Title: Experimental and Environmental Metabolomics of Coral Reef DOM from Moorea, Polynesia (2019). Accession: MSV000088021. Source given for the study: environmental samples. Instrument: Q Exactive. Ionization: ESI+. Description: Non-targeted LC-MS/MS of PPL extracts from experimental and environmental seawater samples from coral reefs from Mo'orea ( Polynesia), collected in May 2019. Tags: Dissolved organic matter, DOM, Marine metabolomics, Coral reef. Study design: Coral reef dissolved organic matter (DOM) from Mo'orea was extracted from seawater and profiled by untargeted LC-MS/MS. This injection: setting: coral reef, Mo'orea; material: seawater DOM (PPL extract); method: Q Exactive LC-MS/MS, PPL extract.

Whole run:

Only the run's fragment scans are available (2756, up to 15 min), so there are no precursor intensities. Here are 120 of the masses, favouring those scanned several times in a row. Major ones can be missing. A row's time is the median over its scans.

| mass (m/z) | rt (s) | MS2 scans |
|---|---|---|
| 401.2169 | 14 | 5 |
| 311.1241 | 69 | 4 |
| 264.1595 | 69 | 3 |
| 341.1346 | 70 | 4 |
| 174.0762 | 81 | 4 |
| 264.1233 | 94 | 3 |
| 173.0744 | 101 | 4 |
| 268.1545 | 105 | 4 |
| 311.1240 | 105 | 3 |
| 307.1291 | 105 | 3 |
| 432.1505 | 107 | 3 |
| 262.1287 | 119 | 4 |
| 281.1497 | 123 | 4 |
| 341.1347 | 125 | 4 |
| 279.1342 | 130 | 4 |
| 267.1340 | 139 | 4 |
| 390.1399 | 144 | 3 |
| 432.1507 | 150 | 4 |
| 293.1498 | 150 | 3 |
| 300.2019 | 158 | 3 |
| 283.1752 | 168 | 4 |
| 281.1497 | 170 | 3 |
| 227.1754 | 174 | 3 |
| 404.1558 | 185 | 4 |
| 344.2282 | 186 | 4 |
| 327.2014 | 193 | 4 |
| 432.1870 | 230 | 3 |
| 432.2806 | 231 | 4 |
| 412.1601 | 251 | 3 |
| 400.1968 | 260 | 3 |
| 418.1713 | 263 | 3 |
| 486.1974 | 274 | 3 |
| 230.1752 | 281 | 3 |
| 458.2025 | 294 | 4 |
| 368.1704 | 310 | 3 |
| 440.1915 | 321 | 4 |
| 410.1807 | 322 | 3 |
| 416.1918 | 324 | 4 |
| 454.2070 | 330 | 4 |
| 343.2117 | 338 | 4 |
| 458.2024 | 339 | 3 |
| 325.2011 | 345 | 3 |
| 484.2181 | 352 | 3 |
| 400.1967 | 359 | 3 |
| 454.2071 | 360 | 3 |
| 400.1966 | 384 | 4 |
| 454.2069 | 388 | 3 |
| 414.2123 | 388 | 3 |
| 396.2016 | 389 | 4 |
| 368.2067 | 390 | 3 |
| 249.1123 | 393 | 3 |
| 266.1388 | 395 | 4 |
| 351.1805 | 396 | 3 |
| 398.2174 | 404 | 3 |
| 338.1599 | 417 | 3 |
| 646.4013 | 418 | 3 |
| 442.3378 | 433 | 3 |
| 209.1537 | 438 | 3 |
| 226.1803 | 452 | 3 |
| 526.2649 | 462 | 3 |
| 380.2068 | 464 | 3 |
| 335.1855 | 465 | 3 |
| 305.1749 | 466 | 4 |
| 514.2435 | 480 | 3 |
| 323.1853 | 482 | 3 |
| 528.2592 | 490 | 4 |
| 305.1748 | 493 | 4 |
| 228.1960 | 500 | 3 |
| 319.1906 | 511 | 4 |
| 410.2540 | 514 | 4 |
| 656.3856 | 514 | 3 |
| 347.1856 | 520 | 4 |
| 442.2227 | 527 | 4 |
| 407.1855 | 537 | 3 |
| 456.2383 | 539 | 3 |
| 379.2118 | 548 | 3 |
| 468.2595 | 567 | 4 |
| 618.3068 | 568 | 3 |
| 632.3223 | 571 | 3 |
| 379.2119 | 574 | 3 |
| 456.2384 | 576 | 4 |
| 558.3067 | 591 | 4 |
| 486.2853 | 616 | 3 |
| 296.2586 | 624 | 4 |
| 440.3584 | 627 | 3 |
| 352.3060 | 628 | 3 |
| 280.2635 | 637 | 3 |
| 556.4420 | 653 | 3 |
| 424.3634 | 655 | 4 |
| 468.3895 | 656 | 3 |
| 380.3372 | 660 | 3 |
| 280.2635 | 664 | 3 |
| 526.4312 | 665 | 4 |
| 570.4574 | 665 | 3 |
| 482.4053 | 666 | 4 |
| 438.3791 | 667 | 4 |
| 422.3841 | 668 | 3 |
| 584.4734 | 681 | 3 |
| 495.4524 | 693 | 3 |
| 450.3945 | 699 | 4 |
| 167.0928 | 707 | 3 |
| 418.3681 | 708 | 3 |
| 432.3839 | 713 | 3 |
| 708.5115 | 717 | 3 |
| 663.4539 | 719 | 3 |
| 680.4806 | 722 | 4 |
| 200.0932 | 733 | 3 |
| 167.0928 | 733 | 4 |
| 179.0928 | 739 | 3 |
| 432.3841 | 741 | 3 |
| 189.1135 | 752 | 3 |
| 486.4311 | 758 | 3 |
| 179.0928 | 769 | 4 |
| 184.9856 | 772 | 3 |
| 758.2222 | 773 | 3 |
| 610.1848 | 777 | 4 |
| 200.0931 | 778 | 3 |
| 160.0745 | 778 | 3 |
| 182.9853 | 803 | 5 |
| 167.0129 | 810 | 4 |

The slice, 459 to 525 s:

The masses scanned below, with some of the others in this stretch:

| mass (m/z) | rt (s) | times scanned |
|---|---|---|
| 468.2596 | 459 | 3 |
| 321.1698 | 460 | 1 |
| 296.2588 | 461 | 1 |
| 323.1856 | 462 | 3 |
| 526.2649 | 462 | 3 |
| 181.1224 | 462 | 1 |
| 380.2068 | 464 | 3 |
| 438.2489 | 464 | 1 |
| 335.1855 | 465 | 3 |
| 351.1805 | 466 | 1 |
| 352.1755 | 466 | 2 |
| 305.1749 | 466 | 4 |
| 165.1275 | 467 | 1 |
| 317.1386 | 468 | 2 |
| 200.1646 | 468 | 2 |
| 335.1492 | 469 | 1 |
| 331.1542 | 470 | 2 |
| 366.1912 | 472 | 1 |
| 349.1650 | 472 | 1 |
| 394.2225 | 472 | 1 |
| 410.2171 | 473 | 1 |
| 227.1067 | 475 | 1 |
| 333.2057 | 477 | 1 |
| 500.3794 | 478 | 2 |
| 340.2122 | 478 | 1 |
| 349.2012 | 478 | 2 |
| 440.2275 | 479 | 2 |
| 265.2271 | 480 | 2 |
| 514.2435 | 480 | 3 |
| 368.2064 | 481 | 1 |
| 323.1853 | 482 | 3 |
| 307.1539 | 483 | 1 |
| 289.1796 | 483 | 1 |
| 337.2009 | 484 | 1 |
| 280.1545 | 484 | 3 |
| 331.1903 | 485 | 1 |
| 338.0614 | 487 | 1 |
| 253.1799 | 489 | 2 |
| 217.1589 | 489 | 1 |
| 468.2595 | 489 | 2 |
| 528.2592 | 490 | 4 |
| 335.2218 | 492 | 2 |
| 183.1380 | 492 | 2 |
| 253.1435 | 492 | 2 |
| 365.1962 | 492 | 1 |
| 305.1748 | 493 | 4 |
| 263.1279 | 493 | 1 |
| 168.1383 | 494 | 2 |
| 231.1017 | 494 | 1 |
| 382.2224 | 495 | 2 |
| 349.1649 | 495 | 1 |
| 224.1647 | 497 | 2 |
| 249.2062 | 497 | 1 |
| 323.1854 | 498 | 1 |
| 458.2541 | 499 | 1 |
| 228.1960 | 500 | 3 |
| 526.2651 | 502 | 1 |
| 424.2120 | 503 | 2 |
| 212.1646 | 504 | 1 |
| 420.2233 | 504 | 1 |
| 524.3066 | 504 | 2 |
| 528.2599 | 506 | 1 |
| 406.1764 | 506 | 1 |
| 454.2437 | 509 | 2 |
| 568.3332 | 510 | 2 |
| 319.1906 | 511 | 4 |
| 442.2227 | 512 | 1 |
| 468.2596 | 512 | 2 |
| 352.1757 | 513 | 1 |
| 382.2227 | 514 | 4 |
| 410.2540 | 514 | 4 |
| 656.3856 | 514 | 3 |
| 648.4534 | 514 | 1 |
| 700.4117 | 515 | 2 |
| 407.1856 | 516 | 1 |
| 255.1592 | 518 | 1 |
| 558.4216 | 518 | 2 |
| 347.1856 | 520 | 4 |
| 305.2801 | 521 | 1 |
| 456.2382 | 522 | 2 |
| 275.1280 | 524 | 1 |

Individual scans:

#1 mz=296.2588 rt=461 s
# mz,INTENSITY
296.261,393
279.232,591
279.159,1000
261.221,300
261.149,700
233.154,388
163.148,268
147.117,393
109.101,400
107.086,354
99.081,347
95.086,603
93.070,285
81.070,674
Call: Best ion formula, uncertain: C18H34NO2+. (p = 0.89).
Peaks: 81.070 = C6H9+; 93.070 = C7H9+; 95.086 = C7H11+; 99.081 = C6H11O+ (C12H23NO lost); 107.086 = C8H11+ (C10H23NO2 lost); 109.101 = C8H13+ (C10H21NO2 lost); 147.117 = C11H15+; 163.148 = C12H19+ (C6H15NO2 lost); 261.221 = C18H29O+ (H2O + NH3 lost); 279.232 = C18H31O2+ (NH3 lost); 296.261 = precursor

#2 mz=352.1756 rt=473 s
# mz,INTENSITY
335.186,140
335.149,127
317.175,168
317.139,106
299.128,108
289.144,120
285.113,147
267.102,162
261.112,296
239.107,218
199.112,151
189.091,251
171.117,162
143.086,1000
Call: C18H26NO6+; most likely C18H22O6 as [M+NH4]+. No structure assigned. (p = 0.95).
Peaks: 143.086 = C11H11+; 171.117 = C13H15+ (C5H11NO6 lost); 189.091 = C12H13O2+ (C6H13NO4 lost); 199.112 = C14H15O+ (C4H11NO5 lost); 239.107 = C16H15O2+; 261.112 = C15H17O4+ (C3H9NO2 lost); 267.102 = C17H15O3+; 285.113 = C17H17O4+; 289.144 = C17H21O4+ (CH5NO2 lost); 299.128 = C18H19O4+ (2 H2O + NH3 lost); 317.139 = C18H21O5+ (H2O + NH3 lost); 335.149 = C18H23O6+ (NH3 lost)

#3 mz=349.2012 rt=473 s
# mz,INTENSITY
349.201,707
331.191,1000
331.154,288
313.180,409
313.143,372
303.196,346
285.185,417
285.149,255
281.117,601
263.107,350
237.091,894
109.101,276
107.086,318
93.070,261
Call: Ion formula C20H29O5+; adduct and structure open. (p = 0.99).
Peaks: 93.070 = C7H9+; 107.086 = C8H11+; 109.101 = C8H13+; 285.149 = C18H21O3+; 285.185 = C19H25O2+ (CH2O2 + H2O lost); 303.196 = C19H27O3+ (CH2O2 lost); 313.180 = C20H25O3+ (2 H2O lost); 331.191 = C20H27O4+ (H2O lost); 349.201 = precursor

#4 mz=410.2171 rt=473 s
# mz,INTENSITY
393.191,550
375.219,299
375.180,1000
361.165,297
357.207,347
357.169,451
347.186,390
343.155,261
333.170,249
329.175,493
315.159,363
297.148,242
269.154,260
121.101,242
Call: C21H32NO7+; most likely C21H28O7 as [M+NH4]+. No structure assigned. (p = 0.98).
Peaks: 121.101 = C9H13+; 269.154 = C18H21O2+; 297.148 = C19H21O3+; 315.159 = C19H23O4+; 329.175 = C20H25O4+; 333.170 = C19H25O5+ (C2H7NO2 lost); 343.155 = C20H23O5+; 347.186 = C20H27O5+ (CH5NO2 lost); 357.169 = C21H25O5+ (2 H2O + NH3 lost); 361.165 = C20H25O6+; 375.180 = C21H27O6+ (H2O + NH3 lost); 393.191 = C21H29O7+ (NH3 lost)

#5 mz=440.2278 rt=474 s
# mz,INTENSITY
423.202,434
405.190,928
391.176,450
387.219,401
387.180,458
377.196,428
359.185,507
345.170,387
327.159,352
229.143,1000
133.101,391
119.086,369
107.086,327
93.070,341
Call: C22H34NO8+; most likely C22H30O8 as [M+NH4]+. No structure assigned. (p = 0.95).
Peaks: 93.070 = C7H9+; 107.086 = C8H11+; 119.086 = C9H11+; 133.101 = C10H13+; 229.143 = C12H21O4+; 327.159 = C20H23O4+; 345.170 = C20H25O5+; 359.185 = C21H27O5+; 377.196 = C21H29O6+ (CH5NO2 lost); 387.180 = C22H27O6+ (2 H2O + NH3 lost); 391.176 = C21H27O7+; 423.202 = C22H31O8+ (NH3 lost)

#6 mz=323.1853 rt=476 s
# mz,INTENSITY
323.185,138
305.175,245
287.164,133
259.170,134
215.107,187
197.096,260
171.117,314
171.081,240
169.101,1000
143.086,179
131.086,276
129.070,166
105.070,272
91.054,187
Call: Ion formula C18H27O5+; adduct and structure open. (p = 1.00).
Peaks: 91.054 = C7H7+; 105.070 = C8H9+; 129.070 = C10H9+ (C8H18O5 lost); 131.086 = C10H11+ (C8H16O5 lost); 143.086 = C11H11+ (C7H16O5 lost); 169.101 = C13H13+; 171.081 = C12H11O+; 171.117 = C13H15+ (C5H12O5 lost); 259.170 = C17H23O2+ (CH2O2 + H2O lost); 287.164 = C18H23O3+ (2 H2O lost); 305.175 = C18H25O4+ (H2O lost); 323.185 = precursor

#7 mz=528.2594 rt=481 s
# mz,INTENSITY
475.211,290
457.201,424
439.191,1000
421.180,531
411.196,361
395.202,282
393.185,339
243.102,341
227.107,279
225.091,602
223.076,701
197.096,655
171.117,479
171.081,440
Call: Ion formula C29H38NO8+; adduct and structure open. (p = 0.95).
Peaks: 171.081 = C12H11O+; 171.117 = C13H15+; 197.096 = C14H13O+; 223.076 = C15H11O2+; 225.091 = C15H13O2+; 227.107 = C15H15O2+; 243.102 = C15H15O3+; 393.185 = C28H25O2+; 395.202 = C28H27O2+; 411.196 = C28H27O3+; 439.191 = C29H27O4+; 457.201 = C29H29O5+; 475.211 = C29H31O6+ (2 H2O + NH3 lost)

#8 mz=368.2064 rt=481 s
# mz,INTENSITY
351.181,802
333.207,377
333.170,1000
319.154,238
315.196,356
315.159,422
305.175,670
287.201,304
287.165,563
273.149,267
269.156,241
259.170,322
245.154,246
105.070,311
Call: C19H30NO6+; most likely C19H26O6 as [M+NH4]+. No structure assigned. (p = 0.96).
Peaks: 105.070 = C8H9+; 245.154 = C16H21O2+ (C3H9NO4 lost); 259.170 = C17H23O2+ (C2H7NO4 lost); 273.149 = C17H21O3+; 287.165 = C18H23O3+; 305.175 = C18H25O4+ (CH5NO2 lost); 315.159 = C19H23O4+ (2 H2O + NH3 lost); 319.154 = C18H23O5+; 333.170 = C19H25O5+ (H2O + NH3 lost); 351.181 = C19H27O6+ (NH3 lost)

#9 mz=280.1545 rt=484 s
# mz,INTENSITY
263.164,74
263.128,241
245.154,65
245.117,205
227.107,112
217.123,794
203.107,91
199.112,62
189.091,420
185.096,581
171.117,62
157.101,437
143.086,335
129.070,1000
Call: C15H22NO4+; most likely C15H18O4 as [M+NH4]+. No structure assigned. (p = 0.94).
Peaks: 129.070 = C10H9+ (C5H13NO4 lost); 143.086 = C11H11+ (C4H11NO4 lost); 157.101 = C12H13+ (C3H9NO4 lost); 171.117 = C13H15+ (C2H7NO4 lost); 185.096 = C13H13O+; 189.091 = C12H13O2+ (C3H9NO2 lost); 199.112 = C14H15O+; 203.107 = C13H15O2+ (C2H7NO2 lost); 217.123 = C14H17O2+ (CH5NO2 lost); 227.107 = C15H15O2+ (2 H2O + NH3 lost); 245.117 = C15H17O3+ (H2O + NH3 lost); 263.128 = C15H19O4+ (NH3 lost)

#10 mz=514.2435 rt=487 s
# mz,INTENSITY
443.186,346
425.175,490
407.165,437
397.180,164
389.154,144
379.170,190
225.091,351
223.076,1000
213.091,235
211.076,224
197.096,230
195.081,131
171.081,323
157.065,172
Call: C28H36NO8+; most likely C28H32O8 as [M+NH4]+. No structure assigned. (p = 0.91).
Peaks: 157.065 = C11H9O+; 171.081 = C12H11O+; 195.081 = C14H11O+; 197.096 = C14H13O+; 211.076 = C14H11O2+; 213.091 = C14H13O2+; 223.076 = C15H11O2+; 225.091 = C15H13O2+; 379.170 = C27H23O2+; 397.180 = C27H25O3+; 425.175 = C28H25O4+; 443.186 = C28H27O5+

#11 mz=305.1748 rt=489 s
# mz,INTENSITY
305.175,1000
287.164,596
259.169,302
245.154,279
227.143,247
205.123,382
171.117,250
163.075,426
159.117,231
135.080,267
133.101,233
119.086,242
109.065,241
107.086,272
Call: Ion formula C18H25O4+; adduct and structure open. (p = 1.00).
Peaks: 107.086 = C8H11+ (C10H14O4 lost); 109.065 = C7H9O+ (C11H16O3 lost); 119.086 = C9H11+ (C9H14O4 lost); 133.101 = C10H13+ (C8H12O4 lost); 135.080 = C9H11O+ (C9H14O3 lost); 159.117 = C12H15+ (C6H10O4 lost); 163.075 = C10H11O2+ (C8H14O2 lost); 171.117 = C13H15+ (C5H10O4 lost); 205.123 = C13H17O2+ (C5H8O2 lost); 227.143 = C16H19O+ (C2H6O3 lost); 245.154 = C16H21O2+ (C2H4O2 lost); 259.169 = C17H23O2+ (CH2O2 lost); 287.164 = C18H23O3+ (H2O lost); 305.175 = precursor

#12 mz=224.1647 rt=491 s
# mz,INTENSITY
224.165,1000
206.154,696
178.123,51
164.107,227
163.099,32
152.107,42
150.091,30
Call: C13H22NO2+; most likely C13H21NO2 as [M+H]+. No structure assigned. (p = 0.85).
Peaks: 150.091 = C9H12NO+ (C4H10O lost); 152.107 = C9H14NO+ (C4H8O lost); 164.107 = C10H14NO+ (C3H8O lost); 178.123 = C11H16NO+ (C2H6O lost); 206.154 = C13H20NO+ (H2O lost); 224.165 = precursor

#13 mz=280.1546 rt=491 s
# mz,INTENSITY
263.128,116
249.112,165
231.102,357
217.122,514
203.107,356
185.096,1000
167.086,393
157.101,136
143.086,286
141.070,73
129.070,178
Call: Ion formula C15H22NO4+; adduct and structure open. (p = 1.00).
Peaks: 129.070 = C10H9+ (C5H13NO4 lost); 141.070 = C11H9+; 143.086 = C11H11+ (C4H11NO4 lost); 157.101 = C12H13+ (C3H9NO4 lost); 167.086 = C13H11+; 185.096 = C13H13O+; 203.107 = C13H15O2+ (C2H7NO2 lost); 217.122 = C14H17O2+ (CH5NO2 lost); 231.102 = C14H15O3+; 249.112 = C14H17O4+ (CH5N lost); 263.128 = C15H19O4+ (NH3 lost)

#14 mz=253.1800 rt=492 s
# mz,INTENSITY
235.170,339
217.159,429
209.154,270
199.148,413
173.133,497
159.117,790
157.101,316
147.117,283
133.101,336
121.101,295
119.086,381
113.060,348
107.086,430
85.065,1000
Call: Ion formula C15H25O3+; adduct and structure open. (p = 1.00).
Peaks: 85.065 = C5H9O+ (C10H16O2 lost); 107.086 = C8H11+ (C7H14O3 lost); 113.060 = C6H9O2+ (C9H16O lost); 119.086 = C9H11+ (C6H14O3 lost); 121.101 = C9H13+ (C6H12O3 lost); 133.101 = C10H13+ (C5H12O3 lost); 147.117 = C11H15+ (C4H10O3 lost); 157.101 = C12H13+; 159.117 = C12H15+; 173.133 = C13H17+; 199.148 = C15H19+ (3 H2O lost); 209.154 = C13H21O2+ (C2H4O lost); 217.159 = C15H21O+ (2 H2O lost); 235.170 = C15H23O2+ (H2O lost)

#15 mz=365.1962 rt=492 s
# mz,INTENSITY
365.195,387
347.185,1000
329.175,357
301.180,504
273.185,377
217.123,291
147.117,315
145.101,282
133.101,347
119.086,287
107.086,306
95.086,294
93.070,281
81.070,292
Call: Ion formula C20H29O6+; adduct and structure open. (p = 1.00).
Peaks: 81.070 = C6H9+; 93.070 = C7H9+; 95.086 = C7H11+; 107.086 = C8H11+; 119.086 = C9H11+; 133.101 = C10H13+; 145.101 = C11H13+; 147.117 = C11H15+; 217.123 = C14H17O2+ (C6H12O4 lost); 273.185 = C18H25O2+ (C2H4O4 lost); 301.180 = C19H25O3+ (CH2O2 + H2O lost); 329.175 = C20H25O4+ (2 H2O lost); 347.185 = C20H27O5+ (H2O lost); 365.195 = precursor

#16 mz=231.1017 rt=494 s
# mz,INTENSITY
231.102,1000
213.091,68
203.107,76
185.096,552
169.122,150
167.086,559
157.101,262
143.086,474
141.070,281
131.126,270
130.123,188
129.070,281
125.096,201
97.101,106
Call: Ion formula C14H15O3+; adduct and structure open. (p = 1.00).
Peaks: 129.070 = C10H9+ (C4H6O3 lost); 141.070 = C11H9+ (C3H6O3 lost); 143.086 = C11H11+ (C3H4O3 lost); 157.101 = C12H13+ (C2H2O3 lost); 167.086 = C13H11+ (CH2O2 + H2O lost); 185.096 = C13H13O+ (CH2O2 lost); 203.107 = C13H15O2+ (CO lost); 213.091 = C14H13O2+ (H2O lost); 231.102 = precursor

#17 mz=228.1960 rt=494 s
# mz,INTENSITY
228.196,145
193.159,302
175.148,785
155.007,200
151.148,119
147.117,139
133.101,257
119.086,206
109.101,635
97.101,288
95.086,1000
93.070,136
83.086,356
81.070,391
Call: Ion formula C13H26NO2+; adduct and structure open. (p = 1.00).
Peaks: 81.070 = C6H9+ (C7H17NO2 lost); 83.086 = C6H11+ (C7H15NO2 lost); 93.070 = C7H9+; 95.086 = C7H11+ (C6H15NO2 lost); 97.101 = C7H13+ (C6H13NO2 lost); 109.101 = C8H13+ (C5H13NO2 lost); 119.086 = C9H11+; 133.101 = C10H13+; 147.117 = C11H15+; 151.148 = C11H19+ (C2H7NO2 lost); 175.148 = C13H19+ (2 H2O + NH3 lost); 193.159 = C13H21O+ (H2O + NH3 lost); 228.196 = precursor

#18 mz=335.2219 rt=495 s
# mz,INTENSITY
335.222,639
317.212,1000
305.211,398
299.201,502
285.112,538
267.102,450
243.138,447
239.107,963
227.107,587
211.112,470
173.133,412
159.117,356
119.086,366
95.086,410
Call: Ion formula C20H31O4+; adduct and structure open. (p = 1.00).
Peaks: 95.086 = C7H11+; 119.086 = C9H11+; 159.117 = C12H15+ (C8H16O4 lost); 173.133 = C13H17+ (C7H14O4 lost); 299.201 = C20H27O2+ (2 H2O lost); 305.211 = C19H29O3+ (CH2O lost); 317.212 = C20H29O3+ (H2O lost); 335.222 = precursor

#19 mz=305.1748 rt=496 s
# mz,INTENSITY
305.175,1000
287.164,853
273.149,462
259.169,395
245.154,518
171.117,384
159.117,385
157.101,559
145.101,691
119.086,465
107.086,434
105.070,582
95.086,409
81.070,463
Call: Ion formula C18H25O4+; adduct and structure open. (p = 1.00).
Peaks: 81.070 = C6H9+; 95.086 = C7H11+; 105.070 = C8H9+; 107.086 = C8H11+ (C10H14O4 lost); 119.086 = C9H11+ (C9H14O4 lost); 145.101 = C11H13+ (C7H12O4 lost); 157.101 = C12H13+ (C6H12O4 lost); 159.117 = C12H15+ (C6H10O4 lost); 171.117 = C13H15+ (C5H10O4 lost); 245.154 = C16H21O2+ (C2H4O2 lost); 259.169 = C17H23O2+ (CH2O2 lost); 273.149 = C17H21O3+ (CH4O lost); 287.164 = C18H23O3+ (H2O lost); 305.175 = precursor

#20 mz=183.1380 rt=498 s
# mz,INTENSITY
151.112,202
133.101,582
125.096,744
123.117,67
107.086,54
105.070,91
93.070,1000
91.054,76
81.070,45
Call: Ion formula C11H19O2+; adduct and structure open. (p = 1.00).
Peaks: 81.070 = C6H9+ (C5H10O2 lost); 91.054 = C7H7+; 93.070 = C7H9+ (C4H10O2 lost); 105.070 = C8H9+; 107.086 = C8H11+ (C3H8O2 lost); 123.117 = C9H15+ (C2H4O2 lost); 125.096 = C8H13O+ (C3H6O lost); 133.101 = C10H13+; 151.112 = C10H15O+ (CH4O lost)

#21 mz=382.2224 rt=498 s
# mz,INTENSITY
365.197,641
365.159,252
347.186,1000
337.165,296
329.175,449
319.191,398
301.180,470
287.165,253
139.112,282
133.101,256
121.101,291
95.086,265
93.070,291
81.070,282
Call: C20H32NO6+; most likely C20H28O6 as [M+NH4]+. No structure assigned. (p = 0.97).
Peaks: 81.070 = C6H9+; 93.070 = C7H9+; 95.086 = C7H11+; 121.101 = C9H13+; 133.101 = C10H13+; 139.112 = C9H15O+; 287.165 = C18H23O3+; 301.180 = C19H25O3+; 319.191 = C19H27O4+ (CH5NO2 lost); 329.175 = C20H25O4+ (2 H2O + NH3 lost); 337.165 = C18H25O6+ (C2H7N lost); 347.186 = C20H27O5+ (H2O + NH3 lost); 365.197 = C20H29O6+ (NH3 lost)

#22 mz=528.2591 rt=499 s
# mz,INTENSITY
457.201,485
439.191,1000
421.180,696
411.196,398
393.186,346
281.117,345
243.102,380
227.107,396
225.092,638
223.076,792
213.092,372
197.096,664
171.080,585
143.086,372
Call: C29H38NO8+; most likely C29H34O8 as [M+NH4]+. No structure assigned. (p = 0.89).
Peaks: 143.086 = C11H11+; 171.080 = C12H11O+; 197.096 = C14H13O+; 213.092 = C14H13O2+; 223.076 = C15H11O2+; 225.092 = C15H13O2+; 227.107 = C15H15O2+; 243.102 = C15H15O3+; 281.117 = C18H17O3+; 393.186 = C28H25O2+; 411.196 = C28H27O3+; 439.191 = C29H27O4+; 457.201 = C29H29O5+

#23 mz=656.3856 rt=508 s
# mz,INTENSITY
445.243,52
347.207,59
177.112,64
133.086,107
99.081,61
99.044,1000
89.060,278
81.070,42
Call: C30H58NO14+; most likely C30H54O14 as [M+NH4]+. No structure assigned. (p = 0.98).
Peaks: 81.070 = C6H9+; 89.060 = C4H9O2+; 99.044 = C5H7O2+; 99.081 = C6H11O+; 133.086 = C6H13O3+; 177.112 = C8H17O4+; 347.207 = C17H31O7+

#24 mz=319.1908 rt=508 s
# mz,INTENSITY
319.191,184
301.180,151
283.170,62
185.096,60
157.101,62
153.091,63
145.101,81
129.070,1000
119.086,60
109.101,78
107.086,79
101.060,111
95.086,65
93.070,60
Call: Ion formula C19H27O4+; adduct and structure open. (p = 1.00).
Peaks: 93.070 = C7H9+; 95.086 = C7H11+; 101.060 = C5H9O2+; 107.086 = C8H11+; 109.101 = C8H13+; 119.086 = C9H11+; 129.070 = C10H9+ (C9H18O4 lost); 145.101 = C11H13+ (C8H14O4 lost); 153.091 = C9H13O2+ (C10H14O2 lost); 157.101 = C12H13+ (C7H14O4 lost); 185.096 = C13H13O+ (C6H14O3 lost); 283.170 = C19H23O2+ (2 H2O lost); 301.180 = C19H25O3+ (H2O lost); 319.191 = precursor

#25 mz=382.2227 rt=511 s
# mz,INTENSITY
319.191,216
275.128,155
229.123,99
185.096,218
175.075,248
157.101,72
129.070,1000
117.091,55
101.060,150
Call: C20H32NO6+; most likely C20H28O6 as [M+NH4]+. No structure assigned. (p = 0.97).
Peaks: 101.060 = C5H9O2+; 117.091 = C6H13O2+; 129.070 = C10H9+; 157.101 = C12H13+; 175.075 = C11H11O2+; 185.096 = C13H13O+; 319.191 = C19H27O4+ (CH5NO2 lost)

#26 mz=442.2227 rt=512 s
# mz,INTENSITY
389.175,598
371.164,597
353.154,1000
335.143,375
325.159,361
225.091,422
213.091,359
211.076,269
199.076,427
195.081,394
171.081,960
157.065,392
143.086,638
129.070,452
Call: C25H32NO6+; most likely C25H28O6 as [M+NH4]+. No structure assigned. (p = 0.98).
Peaks: 129.070 = C10H9+; 143.086 = C11H11+; 157.065 = C11H9O+; 171.081 = C12H11O+; 195.081 = C14H11O+; 199.076 = C13H11O2+; 211.076 = C14H11O2+; 213.091 = C14H13O2+; 225.091 = C15H13O2+; 325.159 = C24H21O+; 353.154 = C25H21O2+; 371.164 = C25H23O3+; 389.175 = C25H25O4+ (2 H2O + NH3 lost)

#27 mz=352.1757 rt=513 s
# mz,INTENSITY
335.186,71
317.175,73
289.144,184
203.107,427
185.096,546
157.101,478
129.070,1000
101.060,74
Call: C18H26NO6+; most likely C18H22O6 as [M+NH4]+. No structure assigned. (p = 0.98).
Peaks: 101.060 = C5H9O2+; 129.070 = C10H9+; 157.101 = C12H13+ (C6H13NO6 lost); 185.096 = C13H13O+ (C5H13NO5 lost); 203.107 = C13H15O2+ (C5H11NO4 lost); 289.144 = C17H21O4+ (CH5NO2 lost)

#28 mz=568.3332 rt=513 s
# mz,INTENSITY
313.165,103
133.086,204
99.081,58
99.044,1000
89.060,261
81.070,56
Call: C26H50NO12+; most likely C26H46O12 as [M+NH4]+. No structure assigned. (p = 0.96).
Peaks: 81.070 = C6H9+; 89.060 = C4H9O2+; 99.044 = C5H7O2+; 99.081 = C6H11O+; 133.086 = C6H13O3+

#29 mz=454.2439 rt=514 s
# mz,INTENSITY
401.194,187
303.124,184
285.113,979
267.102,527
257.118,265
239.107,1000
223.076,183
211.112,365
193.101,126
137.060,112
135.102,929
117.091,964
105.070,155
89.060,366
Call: C23H36NO8+; most likely C23H32O8 as [M+NH4]+. No structure assigned. (p = 0.92).
Peaks: 89.060 = C4H9O2+; 105.070 = C8H9+; 117.091 = C6H13O2+; 135.102 = C6H15O3+; 137.060 = C8H9O2+; 193.101 = C15H13+; 211.112 = C15H15O+; 223.076 = C15H11O2+; 239.107 = C16H15O2+

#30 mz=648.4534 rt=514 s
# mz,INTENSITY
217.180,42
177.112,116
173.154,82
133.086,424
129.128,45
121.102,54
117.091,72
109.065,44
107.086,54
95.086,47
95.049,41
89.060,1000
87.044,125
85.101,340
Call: Tentatively CCCCCCOCCOCCOCCOCCOCCOCCOCCOCCOCCOCCOCCOCCO (C30H62O13, [M+NH4]+). (p = 0.50).
Structure candidates for C30H62O13 [M+NH4]+, most likely first: CCCCCCOCCOCCOCCOCCOCCOCCOCCOCCOCCOCCOCCOCCO (50%); CCC(C)CCOCCOCCOCCOCCOCCOCCOCCOCCOCCOCCOCCOCCO (in silico) (3%); other (47%)
Peaks: 85.101 = C6H13+; 87.044 = C4H7O2+; 89.060 = C4H9O2+; 95.049 = C6H7O+; 95.086 = C7H11+; 107.086 = C8H11+; 109.065 = C7H9O+; 117.091 = C6H13O2+; 121.102 = C9H13+; 129.128 = C8H17O+; 133.086 = C6H13O3+; 173.154 = C10H21O2+; 177.112 = C8H17O4+; 217.180 = C12H25O3+

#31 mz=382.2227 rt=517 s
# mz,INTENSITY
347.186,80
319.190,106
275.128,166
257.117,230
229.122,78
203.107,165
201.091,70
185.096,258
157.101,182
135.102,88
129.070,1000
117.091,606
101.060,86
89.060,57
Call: C20H32NO6+; most likely C20H28O6 as [M+NH4]+. No structure assigned. (p = 0.99).
Peaks: 89.060 = C4H9O2+; 101.060 = C5H9O2+; 117.091 = C6H13O2+; 129.070 = C10H9+; 135.102 = C6H15O3+; 157.101 = C12H13+; 185.096 = C13H13O+; 201.091 = C13H13O2+; 203.107 = C13H15O2+ (C7H17NO4 lost); 319.190 = C19H27O4+ (CH5NO2 lost); 347.186 = C20H27O5+ (H2O + NH3 lost)

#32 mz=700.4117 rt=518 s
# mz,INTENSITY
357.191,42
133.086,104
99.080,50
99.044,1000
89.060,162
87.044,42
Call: C32H62NO15+; most likely C32H58O15 as [M+NH4]+. No structure assigned. (p = 0.99). Likely class: Carboxylic acids and derivatives.
Peaks: 87.044 = C4H7O2+; 89.060 = C4H9O2+; 99.044 = C5H7O2+; 99.080 = C6H11O+; 133.086 = C6H13O3+; 357.191 = C18H29O7+

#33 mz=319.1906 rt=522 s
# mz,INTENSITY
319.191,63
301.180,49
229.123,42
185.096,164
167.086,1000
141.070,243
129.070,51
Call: Ion formula C19H27O4+; adduct and structure open. (p = 1.00).
Peaks: 129.070 = C10H9+ (C9H18O4 lost); 141.070 = C11H9+ (C8H18O4 lost); 167.086 = C13H11+; 185.096 = C13H13O+ (C6H14O3 lost); 229.123 = C15H17O2+ (C4H10O2 lost); 301.180 = C19H25O3+ (H2O lost); 319.191 = precursor

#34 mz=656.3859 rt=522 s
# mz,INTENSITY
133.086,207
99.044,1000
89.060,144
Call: C30H58NO14+; most likely C30H54O14 as [M+NH4]+. No structure assigned. (p = 0.99). Likely class: Carboxylic acids and derivatives.
Peaks: 89.060 = C4H9O2+; 99.044 = C5H7O2+; 133.086 = C6H13O3+

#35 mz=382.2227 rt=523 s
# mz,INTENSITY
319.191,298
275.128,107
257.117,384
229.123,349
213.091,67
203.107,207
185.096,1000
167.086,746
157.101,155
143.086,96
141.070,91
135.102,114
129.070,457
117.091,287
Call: C20H32NO6+; most likely C20H28O6 as [M+NH4]+. No structure assigned. (p = 0.98).
Peaks: 117.091 = C6H13O2+; 129.070 = C10H9+; 135.102 = C6H15O3+; 141.070 = C11H9+; 143.086 = C11H11+; 157.101 = C12H13+; 167.086 = C13H11+; 185.096 = C13H13O+; 203.107 = C13H15O2+ (C7H17NO4 lost); 319.191 = C19H27O4+ (CH5NO2 lost)

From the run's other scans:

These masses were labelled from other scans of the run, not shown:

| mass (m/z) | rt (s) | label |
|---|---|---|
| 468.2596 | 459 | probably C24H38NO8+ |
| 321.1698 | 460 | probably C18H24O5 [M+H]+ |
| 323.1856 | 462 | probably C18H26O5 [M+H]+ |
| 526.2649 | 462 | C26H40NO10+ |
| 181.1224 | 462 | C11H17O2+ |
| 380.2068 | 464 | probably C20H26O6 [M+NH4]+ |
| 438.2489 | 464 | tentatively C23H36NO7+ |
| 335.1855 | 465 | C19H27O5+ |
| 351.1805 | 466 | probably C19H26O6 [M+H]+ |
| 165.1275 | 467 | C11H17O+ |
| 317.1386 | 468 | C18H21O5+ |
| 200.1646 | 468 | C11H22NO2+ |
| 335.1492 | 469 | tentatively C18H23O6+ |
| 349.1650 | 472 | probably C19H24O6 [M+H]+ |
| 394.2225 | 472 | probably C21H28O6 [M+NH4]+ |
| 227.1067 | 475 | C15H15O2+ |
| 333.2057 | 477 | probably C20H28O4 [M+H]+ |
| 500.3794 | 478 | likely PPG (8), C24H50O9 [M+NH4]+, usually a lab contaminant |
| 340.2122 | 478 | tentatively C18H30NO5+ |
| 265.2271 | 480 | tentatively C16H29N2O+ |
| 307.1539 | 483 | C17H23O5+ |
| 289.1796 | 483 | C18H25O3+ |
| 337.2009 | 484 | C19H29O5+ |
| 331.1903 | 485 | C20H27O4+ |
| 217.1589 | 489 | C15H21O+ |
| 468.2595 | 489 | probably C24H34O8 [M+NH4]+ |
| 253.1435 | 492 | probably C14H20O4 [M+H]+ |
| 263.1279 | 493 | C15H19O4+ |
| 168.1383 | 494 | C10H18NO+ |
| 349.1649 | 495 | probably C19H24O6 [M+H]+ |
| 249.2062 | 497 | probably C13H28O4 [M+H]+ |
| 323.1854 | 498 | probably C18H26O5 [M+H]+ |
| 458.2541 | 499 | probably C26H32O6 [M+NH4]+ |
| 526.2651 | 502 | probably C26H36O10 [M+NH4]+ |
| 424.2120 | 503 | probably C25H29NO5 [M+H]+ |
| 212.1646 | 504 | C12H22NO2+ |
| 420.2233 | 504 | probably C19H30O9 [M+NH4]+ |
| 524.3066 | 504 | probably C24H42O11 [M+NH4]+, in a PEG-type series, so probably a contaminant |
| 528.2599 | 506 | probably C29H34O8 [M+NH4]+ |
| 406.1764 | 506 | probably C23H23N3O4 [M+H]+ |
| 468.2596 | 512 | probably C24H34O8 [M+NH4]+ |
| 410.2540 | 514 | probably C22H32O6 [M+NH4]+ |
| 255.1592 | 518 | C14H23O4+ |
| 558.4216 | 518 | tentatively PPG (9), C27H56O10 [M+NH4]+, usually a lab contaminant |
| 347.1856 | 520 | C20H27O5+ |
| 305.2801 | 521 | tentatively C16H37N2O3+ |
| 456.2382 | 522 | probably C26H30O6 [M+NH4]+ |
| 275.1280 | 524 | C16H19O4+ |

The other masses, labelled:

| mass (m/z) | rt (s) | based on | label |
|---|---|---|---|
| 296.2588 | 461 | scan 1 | tentatively C18H34NO2+ |
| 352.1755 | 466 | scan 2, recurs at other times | probably C18H22O6 [M+NH4]+ (perhaps background, or a peak's tail) |
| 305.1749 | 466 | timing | probably [M+H-H2O]+ of the molecule that gives 323.1856 (C18H26O5) |
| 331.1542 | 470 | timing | probably [M+H-H2O]+ of the molecule that gives 349.1650 (C19H24O6) |
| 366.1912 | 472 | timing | probably [M+NH4]+ of the molecule that gives 349.1650 (C19H24O6) |
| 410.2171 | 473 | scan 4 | probably C21H28O7 [M+NH4]+ |
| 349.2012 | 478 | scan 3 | C20H29O5+ |
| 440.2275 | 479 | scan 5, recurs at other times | probably C22H30O8 [M+NH4]+ (perhaps background, or a peak's tail) |
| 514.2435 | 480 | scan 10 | probably C28H32O8 [M+NH4]+ |
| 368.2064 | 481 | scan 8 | probably C19H26O6 [M+NH4]+ |
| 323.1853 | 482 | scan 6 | C18H27O5+ |
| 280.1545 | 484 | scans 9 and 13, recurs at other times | probably C15H18O4 [M+NH4]+ (perhaps background, or a peak's tail) |
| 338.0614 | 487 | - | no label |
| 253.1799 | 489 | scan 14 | C15H25O3+ |
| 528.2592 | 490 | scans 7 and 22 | probably C29H34O8 [M+NH4]+ |
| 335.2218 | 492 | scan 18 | C20H31O4+ |
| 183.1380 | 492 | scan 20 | C11H19O2+ |
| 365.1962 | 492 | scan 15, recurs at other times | C20H29O6+ (perhaps background, or a peak's tail) |
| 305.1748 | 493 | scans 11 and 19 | C18H25O4+ |
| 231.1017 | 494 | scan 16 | C14H15O3+ |
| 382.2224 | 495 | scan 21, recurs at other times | probably C20H28O6 [M+NH4]+ (perhaps background, or a peak's tail) |
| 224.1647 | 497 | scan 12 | probably C13H21NO2 [M+H]+ |
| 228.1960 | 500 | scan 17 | C13H26NO2+ |
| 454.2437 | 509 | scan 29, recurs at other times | probably C23H32O8 [M+NH4]+ (perhaps background, or a peak's tail) |
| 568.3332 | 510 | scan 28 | probably C26H46O12 [M+NH4]+, in a PEG-type series, so probably a contaminant |
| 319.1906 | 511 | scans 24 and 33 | C19H27O4+ |
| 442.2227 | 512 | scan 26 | probably C25H28O6 [M+NH4]+ |
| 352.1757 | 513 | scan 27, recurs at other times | probably C18H22O6 [M+NH4]+ (perhaps background, or a peak's tail) |
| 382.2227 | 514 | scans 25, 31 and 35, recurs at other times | probably C20H28O6 [M+NH4]+ (perhaps background, or a peak's tail) |
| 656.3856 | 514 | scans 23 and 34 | probably C30H54O14 [M+NH4]+, in a PEG-type series, so probably a contaminant |
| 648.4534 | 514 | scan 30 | tentatively CCCCCCOCCOCCOCCOCCOCCOCCOCCOCCOCCOCCOCCOCCO, C30H62O13 [M+NH4]+, usually a lab contaminant |
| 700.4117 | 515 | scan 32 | probably C32H58O15 [M+NH4]+, in a PEG-type series, so probably a contaminant |
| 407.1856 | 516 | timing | probably [M+H-H2O]+ of the molecule that gives 442.2227 (C25H28O6) |

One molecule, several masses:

- At 462 s, 2 masses probably come from one molecule, C18H26O5: 323.1856 [M+H]+ and 305.1749 [M+H-H2O]+.
- At 472 s, 3 masses probably come from one molecule, C19H24O6: 349.1650 [M+H]+, 366.1912 [M+NH4]+ and 331.1542 [M+H-H2O]+.
- At 512 s, 2 masses probably come from one molecule, C25H28O6: 442.2227 [M+NH4]+ and 407.1856 [M+H-H2O]+.